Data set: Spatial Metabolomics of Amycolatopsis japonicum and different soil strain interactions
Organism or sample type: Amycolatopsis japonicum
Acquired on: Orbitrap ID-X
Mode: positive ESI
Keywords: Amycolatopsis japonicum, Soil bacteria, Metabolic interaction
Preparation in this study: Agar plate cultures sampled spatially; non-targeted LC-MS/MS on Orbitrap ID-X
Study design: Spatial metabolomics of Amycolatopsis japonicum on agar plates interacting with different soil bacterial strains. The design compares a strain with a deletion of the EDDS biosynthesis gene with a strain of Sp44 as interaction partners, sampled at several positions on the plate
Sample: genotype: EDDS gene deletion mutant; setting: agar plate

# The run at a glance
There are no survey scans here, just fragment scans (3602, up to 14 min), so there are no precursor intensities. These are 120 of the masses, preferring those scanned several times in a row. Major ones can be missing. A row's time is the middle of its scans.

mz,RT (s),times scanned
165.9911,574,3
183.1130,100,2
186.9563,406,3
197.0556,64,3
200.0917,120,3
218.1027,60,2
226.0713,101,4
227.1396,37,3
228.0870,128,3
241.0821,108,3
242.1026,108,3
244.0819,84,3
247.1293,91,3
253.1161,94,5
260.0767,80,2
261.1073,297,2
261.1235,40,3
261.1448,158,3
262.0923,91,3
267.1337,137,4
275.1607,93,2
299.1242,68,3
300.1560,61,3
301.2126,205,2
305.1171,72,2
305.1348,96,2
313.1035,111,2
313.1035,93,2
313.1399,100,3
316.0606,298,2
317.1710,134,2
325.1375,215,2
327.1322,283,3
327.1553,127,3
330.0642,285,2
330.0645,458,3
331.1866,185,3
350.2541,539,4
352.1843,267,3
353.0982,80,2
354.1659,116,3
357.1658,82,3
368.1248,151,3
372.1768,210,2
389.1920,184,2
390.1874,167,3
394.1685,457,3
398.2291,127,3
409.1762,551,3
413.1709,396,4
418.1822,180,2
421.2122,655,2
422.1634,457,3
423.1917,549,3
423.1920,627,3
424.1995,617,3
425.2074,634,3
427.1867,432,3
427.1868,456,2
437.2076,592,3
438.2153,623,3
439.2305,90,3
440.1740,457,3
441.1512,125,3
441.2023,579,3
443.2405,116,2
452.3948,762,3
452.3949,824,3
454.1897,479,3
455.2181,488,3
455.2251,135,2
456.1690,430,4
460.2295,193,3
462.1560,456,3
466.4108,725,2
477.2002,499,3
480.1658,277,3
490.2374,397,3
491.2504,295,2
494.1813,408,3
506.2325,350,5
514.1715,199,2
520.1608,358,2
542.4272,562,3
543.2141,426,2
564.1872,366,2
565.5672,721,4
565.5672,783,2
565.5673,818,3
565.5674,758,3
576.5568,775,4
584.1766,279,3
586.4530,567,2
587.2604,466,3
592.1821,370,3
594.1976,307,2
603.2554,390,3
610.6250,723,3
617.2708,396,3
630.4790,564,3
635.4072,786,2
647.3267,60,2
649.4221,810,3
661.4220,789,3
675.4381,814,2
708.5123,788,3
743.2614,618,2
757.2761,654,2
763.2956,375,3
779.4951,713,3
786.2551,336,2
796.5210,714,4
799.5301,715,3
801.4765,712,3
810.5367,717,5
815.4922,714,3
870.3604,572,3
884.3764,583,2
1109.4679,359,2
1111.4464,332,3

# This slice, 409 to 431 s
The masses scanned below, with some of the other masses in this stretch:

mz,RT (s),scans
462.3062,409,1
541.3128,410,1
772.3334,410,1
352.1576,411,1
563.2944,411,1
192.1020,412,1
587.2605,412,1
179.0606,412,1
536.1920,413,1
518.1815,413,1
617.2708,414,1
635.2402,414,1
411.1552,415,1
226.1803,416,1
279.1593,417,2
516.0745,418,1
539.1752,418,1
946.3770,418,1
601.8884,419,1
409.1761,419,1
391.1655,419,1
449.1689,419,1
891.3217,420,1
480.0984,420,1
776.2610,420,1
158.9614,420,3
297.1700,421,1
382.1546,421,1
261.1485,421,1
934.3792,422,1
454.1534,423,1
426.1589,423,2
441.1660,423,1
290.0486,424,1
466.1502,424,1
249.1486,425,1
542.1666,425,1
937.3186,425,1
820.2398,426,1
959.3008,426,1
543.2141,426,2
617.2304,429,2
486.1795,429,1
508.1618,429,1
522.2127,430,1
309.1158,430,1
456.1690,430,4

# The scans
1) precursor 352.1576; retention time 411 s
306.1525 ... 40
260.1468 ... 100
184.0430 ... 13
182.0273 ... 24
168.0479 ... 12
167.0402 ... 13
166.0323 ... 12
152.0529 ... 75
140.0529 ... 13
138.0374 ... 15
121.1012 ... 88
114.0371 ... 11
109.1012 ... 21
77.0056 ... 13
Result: Tentative composition C18H26NO4S+. Confidence 0.87.
Chance of each structure for C18H25NO4S [M+H]+: Estradiol sulfamate, CC12CCC3c4ccc(OS(N)(=O)=O)cc4CCC3C1CCC2O, p=10%; not listed, p=90%
Peaks: m/z 77.0056 C2H5OS+; m/z 109.1012 C8H13+; m/z 114.0371 C5H8NS+; m/z 121.1012 C9H13+; m/z 138.0374 C7H8NS+; m/z 140.0529 C7H10NS+; m/z 152.0529 C8H10NS+; m/z 166.0323 C8H8NOS+ (C10H18O3 lost); m/z 167.0402 C8H9NOS+•; m/z 168.0479 C8H10NOS+ (C10H16O3 lost); m/z 182.0273 C8H8NO2S+ (C10H18O2 lost); m/z 184.0430 C8H10NO2S+ (C10H16O2 lost); m/z 260.1468 C16H22NS+ (C2H4O4 lost); m/z 306.1525 C17H24NO2S+ (CH2O2 lost)

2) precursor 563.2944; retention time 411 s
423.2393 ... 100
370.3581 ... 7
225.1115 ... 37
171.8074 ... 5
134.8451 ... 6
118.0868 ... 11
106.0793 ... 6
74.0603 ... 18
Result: Small ions: 118.0868 C5H12NO2+, 74.0603 C3H8NO+.

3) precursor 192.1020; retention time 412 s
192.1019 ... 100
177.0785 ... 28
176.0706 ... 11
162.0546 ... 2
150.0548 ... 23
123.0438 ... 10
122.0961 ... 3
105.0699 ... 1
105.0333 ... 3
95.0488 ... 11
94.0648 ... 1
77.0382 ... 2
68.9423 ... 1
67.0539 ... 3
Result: Composition C11H14NO2+; not identified further. Confidence 0.99. Likely class: Benzoxazoles.
Peaks: m/z 67.0539 C5H7+ (C6H7NO2 lost); m/z 77.0382 C6H5+ (C5H9NO2 lost); m/z 94.0648 C6H8N+ (C5H6O2 lost); m/z 95.0488 C6H7O+ (C5H7NO lost); m/z 105.0333 C7H5O+ (C4H9NO lost); m/z 105.0699 C8H9+ (C3H5NO2 lost); m/z 122.0961 C8H12N+ (C3H2O2 lost); m/z 123.0438 C7H7O2+ (C4H7N lost); m/z 150.0548 C8H8NO2+ (C3H6 lost); m/z 162.0546 C9H8NO2+ (C2H6 lost); m/z 176.0706 C10H10NO2+ (CH4 lost); m/z 177.0785 C10H11NO2+•; m/z 192.1019 precursor

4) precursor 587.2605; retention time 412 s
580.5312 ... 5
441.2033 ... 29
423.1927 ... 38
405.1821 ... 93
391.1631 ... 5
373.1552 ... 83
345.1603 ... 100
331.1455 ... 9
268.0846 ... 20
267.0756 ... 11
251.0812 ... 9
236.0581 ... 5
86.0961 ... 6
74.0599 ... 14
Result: Neutral losses: C6H10O4 to 441.2033. Small ions: 86.0961 C5H12N+, 74.0599 C3H8NO+.

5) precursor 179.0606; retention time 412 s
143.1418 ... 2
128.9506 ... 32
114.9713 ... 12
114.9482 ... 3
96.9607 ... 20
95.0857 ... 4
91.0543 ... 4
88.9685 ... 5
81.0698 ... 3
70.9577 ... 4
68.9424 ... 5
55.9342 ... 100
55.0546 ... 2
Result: Likely inorganic or metal-containing ion. Confidence 0.80.

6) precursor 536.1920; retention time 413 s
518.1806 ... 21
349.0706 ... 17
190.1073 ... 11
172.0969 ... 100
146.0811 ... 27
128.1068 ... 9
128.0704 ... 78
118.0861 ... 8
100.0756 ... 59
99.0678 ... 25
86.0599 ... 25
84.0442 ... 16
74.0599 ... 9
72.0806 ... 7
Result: Formula only (level 4): ion C29H30NO9+; adduct uncertain.
Peaks: m/z 72.0806 C4H10N+; m/z 74.0599 C3H8NO+; m/z 84.0442 C4H6NO+; m/z 86.0599 C4H8NO+; m/z 100.0756 C5H10NO+; m/z 118.0861 C5H12NO2+; m/z 128.0704 C6H10NO2+; m/z 128.1068 C7H14NO+; m/z 146.0811 C6H12NO3+; m/z 172.0969 C8H14NO3+; m/z 190.1073 C8H16NO4+; m/z 349.0706 C20H13O6+ (C9H17NO3 lost); m/z 518.1806 C29H28NO8+ (H2O lost)

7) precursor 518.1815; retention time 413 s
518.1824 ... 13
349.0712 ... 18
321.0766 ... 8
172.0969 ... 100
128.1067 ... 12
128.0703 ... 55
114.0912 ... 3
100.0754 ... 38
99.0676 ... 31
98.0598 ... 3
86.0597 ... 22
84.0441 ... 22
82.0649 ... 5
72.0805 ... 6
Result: Formula candidates: C29H28NO8+ 0.87. If C29H28NO8+: fragment formulas: 349.0712 C20H13O6+, 321.0766 C19H13O5+, 172.0969 C8H14NO3+, 128.1067 C7H14NO+, 128.0703 C6H10NO2+, 100.0754 C5H10NO+, 86.0597 C4H8NO+, 84.0441 C4H6NO+, 82.0649 C5H8N+, 72.0805 C4H10N+.

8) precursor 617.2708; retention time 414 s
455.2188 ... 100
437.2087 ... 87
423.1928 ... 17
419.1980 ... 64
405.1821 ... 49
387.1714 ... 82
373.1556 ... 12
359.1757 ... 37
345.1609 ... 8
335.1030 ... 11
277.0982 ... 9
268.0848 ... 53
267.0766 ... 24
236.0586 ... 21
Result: C31H41N2O11+; most likely C31H40N2O11 as [M+H]+. No structure assigned. Confidence 0.99.
Peaks: m/z 236.0586 C14H8N2O2+•; m/z 267.0766 C15H11N2O3+; m/z 268.0848 C15H12N2O3+•; m/z 335.1030 C19H15N2O4+; m/z 359.1757 C23H23N2O2+; m/z 405.1821 C24H25N2O4+; m/z 455.2188 C25H31N2O6+ (C6H10O5 lost)

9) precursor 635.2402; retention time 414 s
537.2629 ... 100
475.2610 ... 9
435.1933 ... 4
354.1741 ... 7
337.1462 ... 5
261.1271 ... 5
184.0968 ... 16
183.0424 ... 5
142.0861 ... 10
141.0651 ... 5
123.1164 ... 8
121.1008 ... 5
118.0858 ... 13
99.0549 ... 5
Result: Neutral losses: H3PO4 to 537.2629. Small ions: 142.0861 C7H12NO2+, 123.1164 C9H15+, 121.1008 C9H13+, 118.0858 C5H12NO2+.

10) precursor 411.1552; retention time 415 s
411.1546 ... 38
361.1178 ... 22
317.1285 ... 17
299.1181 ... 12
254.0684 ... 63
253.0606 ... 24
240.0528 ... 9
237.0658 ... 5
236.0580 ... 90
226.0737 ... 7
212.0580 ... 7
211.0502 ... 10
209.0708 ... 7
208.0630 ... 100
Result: C22H23N2O6+; most likely C22H22N2O6 as [M+H]+. No structure assigned. Confidence 0.83.
Peaks: m/z 208.0630 C13H8N2O+•; m/z 209.0708 C13H9N2O+; m/z 211.0502 C12H7N2O2+; m/z 236.0580 C14H8N2O2+•; m/z 237.0658 C14H9N2O2+ (C8H14O4 lost); m/z 253.0606 C14H9N2O3+ (C8H14O3 lost); m/z 254.0684 C14H10N2O3+•; m/z 299.1181 C20H15N2O+; m/z 317.1285 C20H17N2O2+ (C2H6O4 lost); m/z 361.1178 C21H17N2O4+; m/z 411.1546 precursor

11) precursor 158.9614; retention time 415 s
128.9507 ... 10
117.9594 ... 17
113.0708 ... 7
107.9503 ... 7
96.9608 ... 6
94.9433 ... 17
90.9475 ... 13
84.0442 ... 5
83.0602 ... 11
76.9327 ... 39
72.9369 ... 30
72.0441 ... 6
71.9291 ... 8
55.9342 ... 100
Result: Likely salt cluster ion. Confidence 0.80.

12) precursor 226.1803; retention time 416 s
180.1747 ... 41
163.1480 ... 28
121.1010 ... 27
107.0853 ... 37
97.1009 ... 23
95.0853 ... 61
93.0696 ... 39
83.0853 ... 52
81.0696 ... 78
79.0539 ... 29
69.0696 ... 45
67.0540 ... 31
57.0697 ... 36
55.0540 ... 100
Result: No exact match. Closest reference: FA 13:1;O2 ([M+H-H2O]+ 227.1642), shifted by -0.9840 (+HN -O). (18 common, 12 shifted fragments) That gives C13H24NO2+. Suggests O replaced by NH (such as acid to amide). Treat the relationship as a lead only.
Peaks: m/z 55.0540 C4H7+ (C9H17NO2 lost); m/z 57.0697 C4H9+ (C9H15NO2 lost); m/z 67.0540 C5H7+ (C8H17NO2 lost); m/z 69.0696 C5H9+ (C8H15NO2 lost); m/z 79.0539 C6H7+ (C7H17NO2 lost); m/z 81.0696 C6H9+ (C7H15NO2 lost); m/z 83.0853 C6H11+ (C7H13NO2 lost); m/z 93.0696 C7H9+ (C6H15NO2 lost); m/z 95.0853 C7H11+ (C6H13NO2 lost); m/z 97.1009 C7H13+ (C6H11NO2 lost); m/z 107.0853 C8H11+ (C5H13NO2 lost); m/z 121.1010 C9H13+ (C4H11NO2 lost); m/z 163.1480 C12H19+ (CH5NO2 lost); m/z 180.1747 C12H22N+ (CH2O2 lost)

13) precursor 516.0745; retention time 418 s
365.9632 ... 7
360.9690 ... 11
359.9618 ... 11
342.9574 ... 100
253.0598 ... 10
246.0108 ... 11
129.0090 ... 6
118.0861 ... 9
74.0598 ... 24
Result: Small ions: 118.0861 C5H12NO2+, 74.0598 C3H8NO+.

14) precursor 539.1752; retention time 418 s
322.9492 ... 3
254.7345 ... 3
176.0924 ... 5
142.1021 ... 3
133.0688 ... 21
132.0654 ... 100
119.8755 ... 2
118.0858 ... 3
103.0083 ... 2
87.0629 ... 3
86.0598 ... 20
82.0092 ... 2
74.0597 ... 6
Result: Small ions: 132.0654 C5H10NO3+, 86.0598 C4H8NO+, 74.0597 C3H8NO+.

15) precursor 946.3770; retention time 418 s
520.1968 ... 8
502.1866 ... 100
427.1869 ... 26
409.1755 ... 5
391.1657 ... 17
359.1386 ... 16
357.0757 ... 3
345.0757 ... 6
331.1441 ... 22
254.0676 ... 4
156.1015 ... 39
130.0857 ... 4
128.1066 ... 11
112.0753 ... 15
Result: Small ions: 156.1015 C8H14NO2+, 128.1066 C7H14NO+, 112.0753 C6H10NO+.

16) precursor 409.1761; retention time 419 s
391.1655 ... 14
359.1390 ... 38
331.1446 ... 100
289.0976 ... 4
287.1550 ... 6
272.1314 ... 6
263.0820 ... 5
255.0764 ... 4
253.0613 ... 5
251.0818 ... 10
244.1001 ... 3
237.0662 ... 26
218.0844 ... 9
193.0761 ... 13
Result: C23H25N2O5+; most likely C23H24N2O5 as [M+H]+. No structure assigned. Confidence 0.98. Likely class: Diazanaphthalenes.
Chance of each structure for C23H24N2O5 [M+H]+: COC(=O)C(CCC=C(C)C)C(O)c1cccc2nc3c(C(=O)O)cccc3nc12 (in silico), p=11%; not listed, p=89%
Peaks: m/z 193.0761 C13H9N2+; m/z 237.0662 C14H9N2O2+ (C9H16O3 lost); m/z 251.0818 C15H11N2O2+ (C8H14O3 lost); m/z 253.0613 C14H9N2O3+ (C9H16O2 lost); m/z 255.0764 C14H11N2O3+ (C9H14O2 lost); m/z 263.0820 C16H11N2O2+ (C7H14O3 lost); m/z 287.1550 C20H19N2+ (C3H6O5 lost); m/z 331.1446 C21H19N2O2+ (C2H6O3 lost); m/z 359.1390 C22H19N2O3+; m/z 391.1655 C23H23N2O4+ (H2O lost)

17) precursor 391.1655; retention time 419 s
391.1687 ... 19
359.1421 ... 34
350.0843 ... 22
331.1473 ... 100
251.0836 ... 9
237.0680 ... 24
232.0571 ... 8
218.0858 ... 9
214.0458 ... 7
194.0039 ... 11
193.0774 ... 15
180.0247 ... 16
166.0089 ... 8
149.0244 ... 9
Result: Comes out with scan 16, and together they fit one molecule, C23H24N2O5, as [M+H]+ there and [M+H-H2O]+ here. The ion is then C23H23N2O4+.

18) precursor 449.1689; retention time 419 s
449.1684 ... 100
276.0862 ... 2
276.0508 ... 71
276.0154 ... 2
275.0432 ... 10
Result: C23H26N2NaO6+; most likely C23H26N2O6 as [M+Na]+. No structure assigned. Confidence 0.93. Likely class: Diazanaphthalenes. Another ion of the same compound would help confirm this.
Peaks: m/z 275.0432 C14H8N2NaO3+ (C9H18O3 lost); m/z 276.0508 C13H10NO6+ (C10H16NNa lost); m/z 449.1684 precursor

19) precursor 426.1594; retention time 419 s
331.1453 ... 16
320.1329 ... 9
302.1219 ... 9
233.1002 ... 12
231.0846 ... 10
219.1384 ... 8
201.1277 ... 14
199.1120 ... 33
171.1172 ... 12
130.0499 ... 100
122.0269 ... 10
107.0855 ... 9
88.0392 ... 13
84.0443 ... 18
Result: C20H28NO7S+; most likely C20H27NO7S as [M+H]+. No structure assigned. Confidence 0.91. Likely class: Carboxylic acids and derivatives.
Peaks: m/z 84.0443 C4H6NO+; m/z 88.0392 C3H6NO2+; m/z 107.0855 C8H11+; m/z 122.0269 C3H8NO2S+; m/z 130.0499 C5H8NO3+; m/z 171.1172 C13H15+; m/z 199.1120 C14H15O+; m/z 201.1277 C14H17O+; m/z 219.1384 C14H19O2+; m/z 231.0846 C14H15OS+ (C6H13NO6 lost); m/z 233.1002 C14H17OS+ (C6H11NO6 lost); m/z 302.1219 C17H20NO2S+ (C3H8O5 lost); m/z 331.1453 C15H25NO5S+•

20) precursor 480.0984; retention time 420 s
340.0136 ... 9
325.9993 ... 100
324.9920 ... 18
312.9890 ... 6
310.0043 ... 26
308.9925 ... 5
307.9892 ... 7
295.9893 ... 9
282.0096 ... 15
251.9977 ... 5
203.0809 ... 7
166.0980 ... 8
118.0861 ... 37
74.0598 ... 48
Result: Small ions: 118.0861 C5H12NO2+, 74.0598 C3H8NO+.

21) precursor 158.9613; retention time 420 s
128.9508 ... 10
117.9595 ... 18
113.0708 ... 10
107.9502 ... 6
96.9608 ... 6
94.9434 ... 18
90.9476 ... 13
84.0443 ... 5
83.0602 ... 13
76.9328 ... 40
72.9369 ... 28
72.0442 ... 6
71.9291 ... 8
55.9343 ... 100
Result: Likely inorganic or metal-containing ion. Confidence 0.80.

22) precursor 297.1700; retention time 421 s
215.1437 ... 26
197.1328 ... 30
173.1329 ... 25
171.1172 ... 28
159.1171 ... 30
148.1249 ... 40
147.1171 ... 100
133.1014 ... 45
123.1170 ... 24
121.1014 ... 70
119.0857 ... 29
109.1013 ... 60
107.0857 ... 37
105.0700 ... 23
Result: Composition C16H25O5+; not identified further. Confidence 1.00.
Peaks: m/z 105.0700 C8H9+ (C8H16O5 lost); m/z 107.0857 C8H11+ (C8H14O5 lost); m/z 109.1013 C8H13+ (C8H12O5 lost); m/z 119.0857 C9H11+ (C7H14O5 lost); m/z 121.1014 C9H13+ (C7H12O5 lost); m/z 123.1170 C9H15+ (C7H10O5 lost); m/z 133.1014 C10H13+ (C6H12O5 lost); m/z 147.1171 C11H15+ (C5H10O5 lost); m/z 148.1249 C11H16+•; m/z 159.1171 C12H15+ (C4H10O5 lost); m/z 171.1172 C13H15+; m/z 173.1329 C13H17+ (C3H8O5 lost); m/z 197.1328 C15H17+; m/z 215.1437 C15H19O+

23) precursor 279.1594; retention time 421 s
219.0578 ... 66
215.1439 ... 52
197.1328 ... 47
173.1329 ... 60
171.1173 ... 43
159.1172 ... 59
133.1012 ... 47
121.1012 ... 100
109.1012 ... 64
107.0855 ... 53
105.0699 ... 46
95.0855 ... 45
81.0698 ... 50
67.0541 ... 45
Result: C16H23O4+; most likely C16H22O4 as [M+H]+. No structure assigned. Confidence 0.85.
Chance of each structure for C16H22O4 [M+H]+: CC1(CO)CCCC2(C)C1CC(=O)CC21C=CC(=O)O1 (in silico), p=13%; C=C1CCC2C(OC(=O)C2(O)CO)C2C(=C)C(C)CC12, p=9%; 7-oxobrefeldin A, CC1CCCC=CC2CC(=O)CC2C(O)C=CC(=O)O1, p=7%; not listed, p=71%
Peaks: m/z 67.0541 C5H7+; m/z 81.0698 C6H9+ (C10H14O4 lost); m/z 95.0855 C7H11+ (C9H12O4 lost); m/z 105.0699 C8H9+ (C8H14O4 lost); m/z 107.0855 C8H11+ (C8H12O4 lost); m/z 109.1012 C8H13+ (C8H10O4 lost); m/z 121.1012 C9H13+ (C7H10O4 lost); m/z 133.1012 C10H13+ (C6H10O4 lost); m/z 159.1172 C12H15+ (C4H8O4 lost); m/z 171.1173 C13H15+ (C3H8O4 lost); m/z 173.1329 C13H17+ (C3H6O4 lost); m/z 197.1328 C15H17+; m/z 215.1439 C15H19O+ (CH2O2 + H2O lost)

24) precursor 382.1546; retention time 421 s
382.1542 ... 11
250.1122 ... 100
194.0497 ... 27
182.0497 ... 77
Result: [M+H]+ of C16H23N5O4S, probably CSc1nc(NCC=C(C)C)c2ncn(C3OC(CO)C(O)C3O)c2n1. Confidence 0.78. Likely class: Purine nucleosides.
Chance of each structure for C16H23N5O4S [M+H]+: CSc1nc(NCC=C(C)C)c2ncn(C3OC(CO)C(O)C3O)c2n1, p=78%; not listed, p=22%
Peaks: m/z 182.0497 C6H8N5S+; m/z 194.0497 C7H8N5S+ (C9H16O4 lost); m/z 250.1122 C11H16N5S+ from *n1cnc2c(NCC=C(C)C)nc(SC)nc21; m/z 382.1542 precursor

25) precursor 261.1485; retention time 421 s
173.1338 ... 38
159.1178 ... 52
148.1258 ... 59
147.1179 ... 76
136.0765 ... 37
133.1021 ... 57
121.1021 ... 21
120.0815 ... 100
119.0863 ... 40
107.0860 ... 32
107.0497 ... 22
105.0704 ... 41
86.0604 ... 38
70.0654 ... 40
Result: Comes out with scan 23, and the two masses fit one molecule, C16H22O4, as [M+H]+ there and [M+H-H2O]+ here. Without that clue: Small ions: 107.0860 C8H11+, 86.0604 C4H8NO+, 70.0654 C4H8N+. Often a marker: 70.0654 (proline immonium); isomers are possible.

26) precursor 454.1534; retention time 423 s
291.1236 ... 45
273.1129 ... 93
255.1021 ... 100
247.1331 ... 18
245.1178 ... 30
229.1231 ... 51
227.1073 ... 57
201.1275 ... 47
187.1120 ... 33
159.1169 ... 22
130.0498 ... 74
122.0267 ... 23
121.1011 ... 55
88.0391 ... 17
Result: Tentative composition C21H28NO8S+. Confidence 0.60.
Peaks: m/z 88.0391 C3H6NO2+; m/z 121.1011 C9H13+; m/z 122.0267 C3H8NO2S+; m/z 130.0498 C5H8NO3+; m/z 159.1169 C12H15+; m/z 187.1120 C13H15O+; m/z 201.1275 C14H17O+; m/z 227.1073 C15H15O2+; m/z 229.1231 C15H17O2+; m/z 245.1178 C15H17O3+; m/z 247.1331 C15H19O3+; m/z 255.1021 C16H15O3+ (C5H13NO5S lost); m/z 273.1129 C16H17O4+ (C5H11NO4S lost); m/z 291.1236 C16H19O5+ (C5H9NO3S lost)

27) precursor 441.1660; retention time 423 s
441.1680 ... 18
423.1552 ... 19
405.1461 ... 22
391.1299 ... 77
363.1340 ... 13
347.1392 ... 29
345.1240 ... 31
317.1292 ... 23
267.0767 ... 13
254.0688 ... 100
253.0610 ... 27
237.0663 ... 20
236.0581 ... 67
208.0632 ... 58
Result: C23H25N2O7+; most likely C23H24N2O7 as [M+H]+. No structure assigned. Confidence 1.00. Likely class: Diazanaphthalenes.
Peaks: m/z 208.0632 C13H8N2O+•; m/z 236.0581 C14H8N2O2+•; m/z 237.0663 C14H9N2O2+; m/z 253.0610 C14H9N2O3+ (C9H16O4 lost); m/z 254.0688 C14H10N2O3+•; m/z 267.0767 C15H11N2O3+ (C8H14O4 lost); m/z 317.1292 C20H17N2O2+ (C3H8O5 lost); m/z 345.1240 C21H17N2O3+; m/z 347.1392 C21H19N2O3+ (C2H6O4 lost); m/z 363.1340 C21H19N2O4+ (C2H6O3 lost); m/z 391.1299 C22H19N2O5+; m/z 423.1552 C23H23N2O6+ (H2O lost); m/z 441.1680 precursor

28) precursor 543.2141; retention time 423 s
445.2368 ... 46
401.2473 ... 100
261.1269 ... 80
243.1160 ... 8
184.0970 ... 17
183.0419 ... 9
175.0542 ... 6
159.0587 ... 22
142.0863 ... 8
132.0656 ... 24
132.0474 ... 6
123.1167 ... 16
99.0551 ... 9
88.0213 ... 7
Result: Neutral losses: H3PO4 to 445.2368. Formula candidates: C21H40N2O10PS+ 0.55. If C21H40N2O10PS+: fragments: 445.2368 C21H37N2O6S+, 401.2473 C20H37N2O4S+, 184.0970 C9H14NO3+, 183.0419 C5H12O5P+, 159.0587 C6H11N2OS+, 142.0863 C7H12NO2+, 132.0656 C5H10NO3+, 132.0474 C5H10NOS+, 123.1167 C9H15+, 99.0551 C4H7N2O+, 88.0213 C3H6NS+.

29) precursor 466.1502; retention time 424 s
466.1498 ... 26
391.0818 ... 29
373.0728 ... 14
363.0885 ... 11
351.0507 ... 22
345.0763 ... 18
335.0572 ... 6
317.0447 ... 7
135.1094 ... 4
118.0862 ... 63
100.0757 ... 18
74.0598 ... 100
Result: Formula only (level 4): ion C25H24NO8+; adduct uncertain.
Peaks: m/z 74.0598 C3H8NO+; m/z 100.0757 C5H10NO+; m/z 118.0862 C5H12NO2+; m/z 345.0763 C21H13O5+ (C4H11NO3 lost); m/z 351.0507 C19H11O7+ (C6H13NO lost); m/z 363.0885 C24H13NO3+•; m/z 391.0818 C22H15O7+ (C3H9NO lost); m/z 466.1498 precursor

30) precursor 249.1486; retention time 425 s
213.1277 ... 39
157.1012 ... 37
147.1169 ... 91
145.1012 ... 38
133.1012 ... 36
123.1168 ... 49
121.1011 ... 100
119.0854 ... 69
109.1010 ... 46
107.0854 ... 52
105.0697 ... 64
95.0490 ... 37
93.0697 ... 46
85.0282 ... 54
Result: Composition C15H21O3+; not identified further. Confidence 1.00.
Peaks: m/z 85.0282 C4H5O2+ (C11H16O lost); m/z 93.0697 C7H9+ (C8H12O3 lost); m/z 95.0490 C6H7O+ (C9H14O2 lost); m/z 105.0697 C8H9+ (C7H12O3 lost); m/z 107.0854 C8H11+ (C7H10O3 lost); m/z 109.1010 C8H13+ (C7H8O3 lost); m/z 119.0854 C9H11+ (C6H10O3 lost); m/z 121.1011 C9H13+ (C6H8O3 lost); m/z 123.1168 C9H15+ (C6H6O3 lost); m/z 133.1012 C10H13+ (C5H8O3 lost); m/z 145.1012 C11H13+ (C4H8O3 lost); m/z 147.1169 C11H15+ (C4H6O3 lost); m/z 157.1012 C12H13+ (C3H8O3 lost); m/z 213.1277 C15H17O+ (2 H2O lost)

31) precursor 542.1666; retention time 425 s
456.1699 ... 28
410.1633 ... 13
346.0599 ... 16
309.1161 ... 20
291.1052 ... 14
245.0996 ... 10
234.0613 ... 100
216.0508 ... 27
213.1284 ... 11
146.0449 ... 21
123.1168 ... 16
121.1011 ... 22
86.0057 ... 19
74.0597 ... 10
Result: Small ions: 146.0449 C5H8NO4+, 123.1168 C9H15+, 121.1011 C9H13+, 74.0597 C3H8NO+.

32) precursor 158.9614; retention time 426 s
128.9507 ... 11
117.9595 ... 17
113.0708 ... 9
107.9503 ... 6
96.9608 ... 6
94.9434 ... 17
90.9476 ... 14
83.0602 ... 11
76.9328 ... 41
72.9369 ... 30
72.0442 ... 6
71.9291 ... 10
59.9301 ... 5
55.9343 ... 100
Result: Likely salt cluster ion. Confidence 0.80.

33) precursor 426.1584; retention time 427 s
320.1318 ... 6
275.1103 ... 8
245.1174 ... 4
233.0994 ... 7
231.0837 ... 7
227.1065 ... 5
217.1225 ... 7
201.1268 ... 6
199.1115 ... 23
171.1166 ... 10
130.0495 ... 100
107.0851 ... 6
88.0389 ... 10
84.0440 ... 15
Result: C20H28NO7S+; most likely C20H27NO7S as [M+H]+. No structure assigned. Confidence 0.93. Likely class: Carboxylic acids and derivatives.
Peaks: m/z 84.0440 C4H6NO+; m/z 88.0389 C3H6NO2+; m/z 107.0851 C8H11+; m/z 130.0495 C5H8NO3+; m/z 171.1166 C13H15+; m/z 199.1115 C14H15O+; m/z 201.1268 C14H17O+; m/z 217.1225 C14H17O2+; m/z 227.1065 C15H15O2+ (C5H13NO5S lost); m/z 231.0837 C14H15OS+ (C6H13NO6 lost); m/z 233.0994 C14H17OS+ (C6H11NO6 lost); m/z 245.1174 C15H17O3+ (C5H11NO4S lost); m/z 275.1103 C16H19O2S+ (C4H9NO5 lost); m/z 320.1318 C17H22NO3S+ (C3H6O4 lost)

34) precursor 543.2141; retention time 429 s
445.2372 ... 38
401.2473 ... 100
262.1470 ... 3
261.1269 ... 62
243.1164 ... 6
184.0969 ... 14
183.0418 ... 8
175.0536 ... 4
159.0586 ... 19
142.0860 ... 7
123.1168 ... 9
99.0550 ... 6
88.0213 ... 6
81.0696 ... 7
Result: Neutral losses: H3PO4 to 445.2372. Formula candidates: C21H40N2O10PS+ 0.59. If C21H40N2O10PS+: assigned ions: 445.2372 C21H37N2O6S+, 401.2473 C20H37N2O4S+, 184.0969 C9H14NO3+, 183.0418 C5H12O5P+, 159.0586 C6H11N2OS+, 142.0860 C7H12NO2+, 123.1168 C9H15+, 99.0550 C4H7N2O+, 88.0213 C3H6NS+, 81.0696 C6H9+.

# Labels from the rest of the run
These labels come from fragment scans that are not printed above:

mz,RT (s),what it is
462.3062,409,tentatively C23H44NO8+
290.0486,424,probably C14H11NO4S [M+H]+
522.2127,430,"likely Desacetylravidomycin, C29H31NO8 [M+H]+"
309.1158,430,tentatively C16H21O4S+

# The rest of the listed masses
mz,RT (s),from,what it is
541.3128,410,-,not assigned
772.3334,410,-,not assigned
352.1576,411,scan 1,tentatively C18H26NO4S+
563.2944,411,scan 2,not assigned
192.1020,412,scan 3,C11H14NO2+
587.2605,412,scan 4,not assigned
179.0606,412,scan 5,probably an inorganic or metal-containing ion
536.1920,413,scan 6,C29H30NO9+
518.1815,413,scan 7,not assigned
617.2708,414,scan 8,probably C31H40N2O11 [M+H]+
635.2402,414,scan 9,not assigned
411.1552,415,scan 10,probably C22H22N2O6 [M+H]+
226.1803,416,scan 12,C13H24NO2+
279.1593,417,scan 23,probably C16H22O4 [M+H]+
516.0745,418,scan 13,not assigned
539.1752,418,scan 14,not assigned
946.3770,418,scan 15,not assigned
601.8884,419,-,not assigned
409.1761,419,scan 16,probably C23H24N2O5 [M+H]+
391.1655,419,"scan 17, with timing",probably [M+H-H2O]+ of the molecule that gives 409.1761 (C23H24N2O5)
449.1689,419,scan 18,probably C23H26N2O6 [M+Na]+
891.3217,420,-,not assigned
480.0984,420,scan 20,not assigned
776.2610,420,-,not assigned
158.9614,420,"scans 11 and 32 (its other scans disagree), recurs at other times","probably a salt cluster ion (perhaps background, or a peak's tail)"
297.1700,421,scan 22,C16H25O5+
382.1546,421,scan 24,"likely CSc1nc(NCC=C(C)C)c2ncn(C3OC(CO)C(O)C3O)c2n1, C16H23N5O4S [M+H]+"
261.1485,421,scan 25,not assigned
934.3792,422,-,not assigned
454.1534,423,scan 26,tentatively C21H28NO8S+
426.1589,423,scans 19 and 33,probably C20H27NO7S [M+H]+
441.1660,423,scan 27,probably C23H24N2O7 [M+H]+
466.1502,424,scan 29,C25H24NO8+
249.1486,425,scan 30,C15H21O3+
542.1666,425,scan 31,not assigned
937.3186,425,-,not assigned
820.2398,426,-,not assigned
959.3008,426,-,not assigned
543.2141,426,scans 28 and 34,not assigned
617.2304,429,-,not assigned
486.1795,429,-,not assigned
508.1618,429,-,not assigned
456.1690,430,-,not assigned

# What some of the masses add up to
- At 419 s, 2 masses probably come from one molecule, C23H24N2O5: 409.1761 [M+H]+ and 391.1655 [M+H-H2O]+.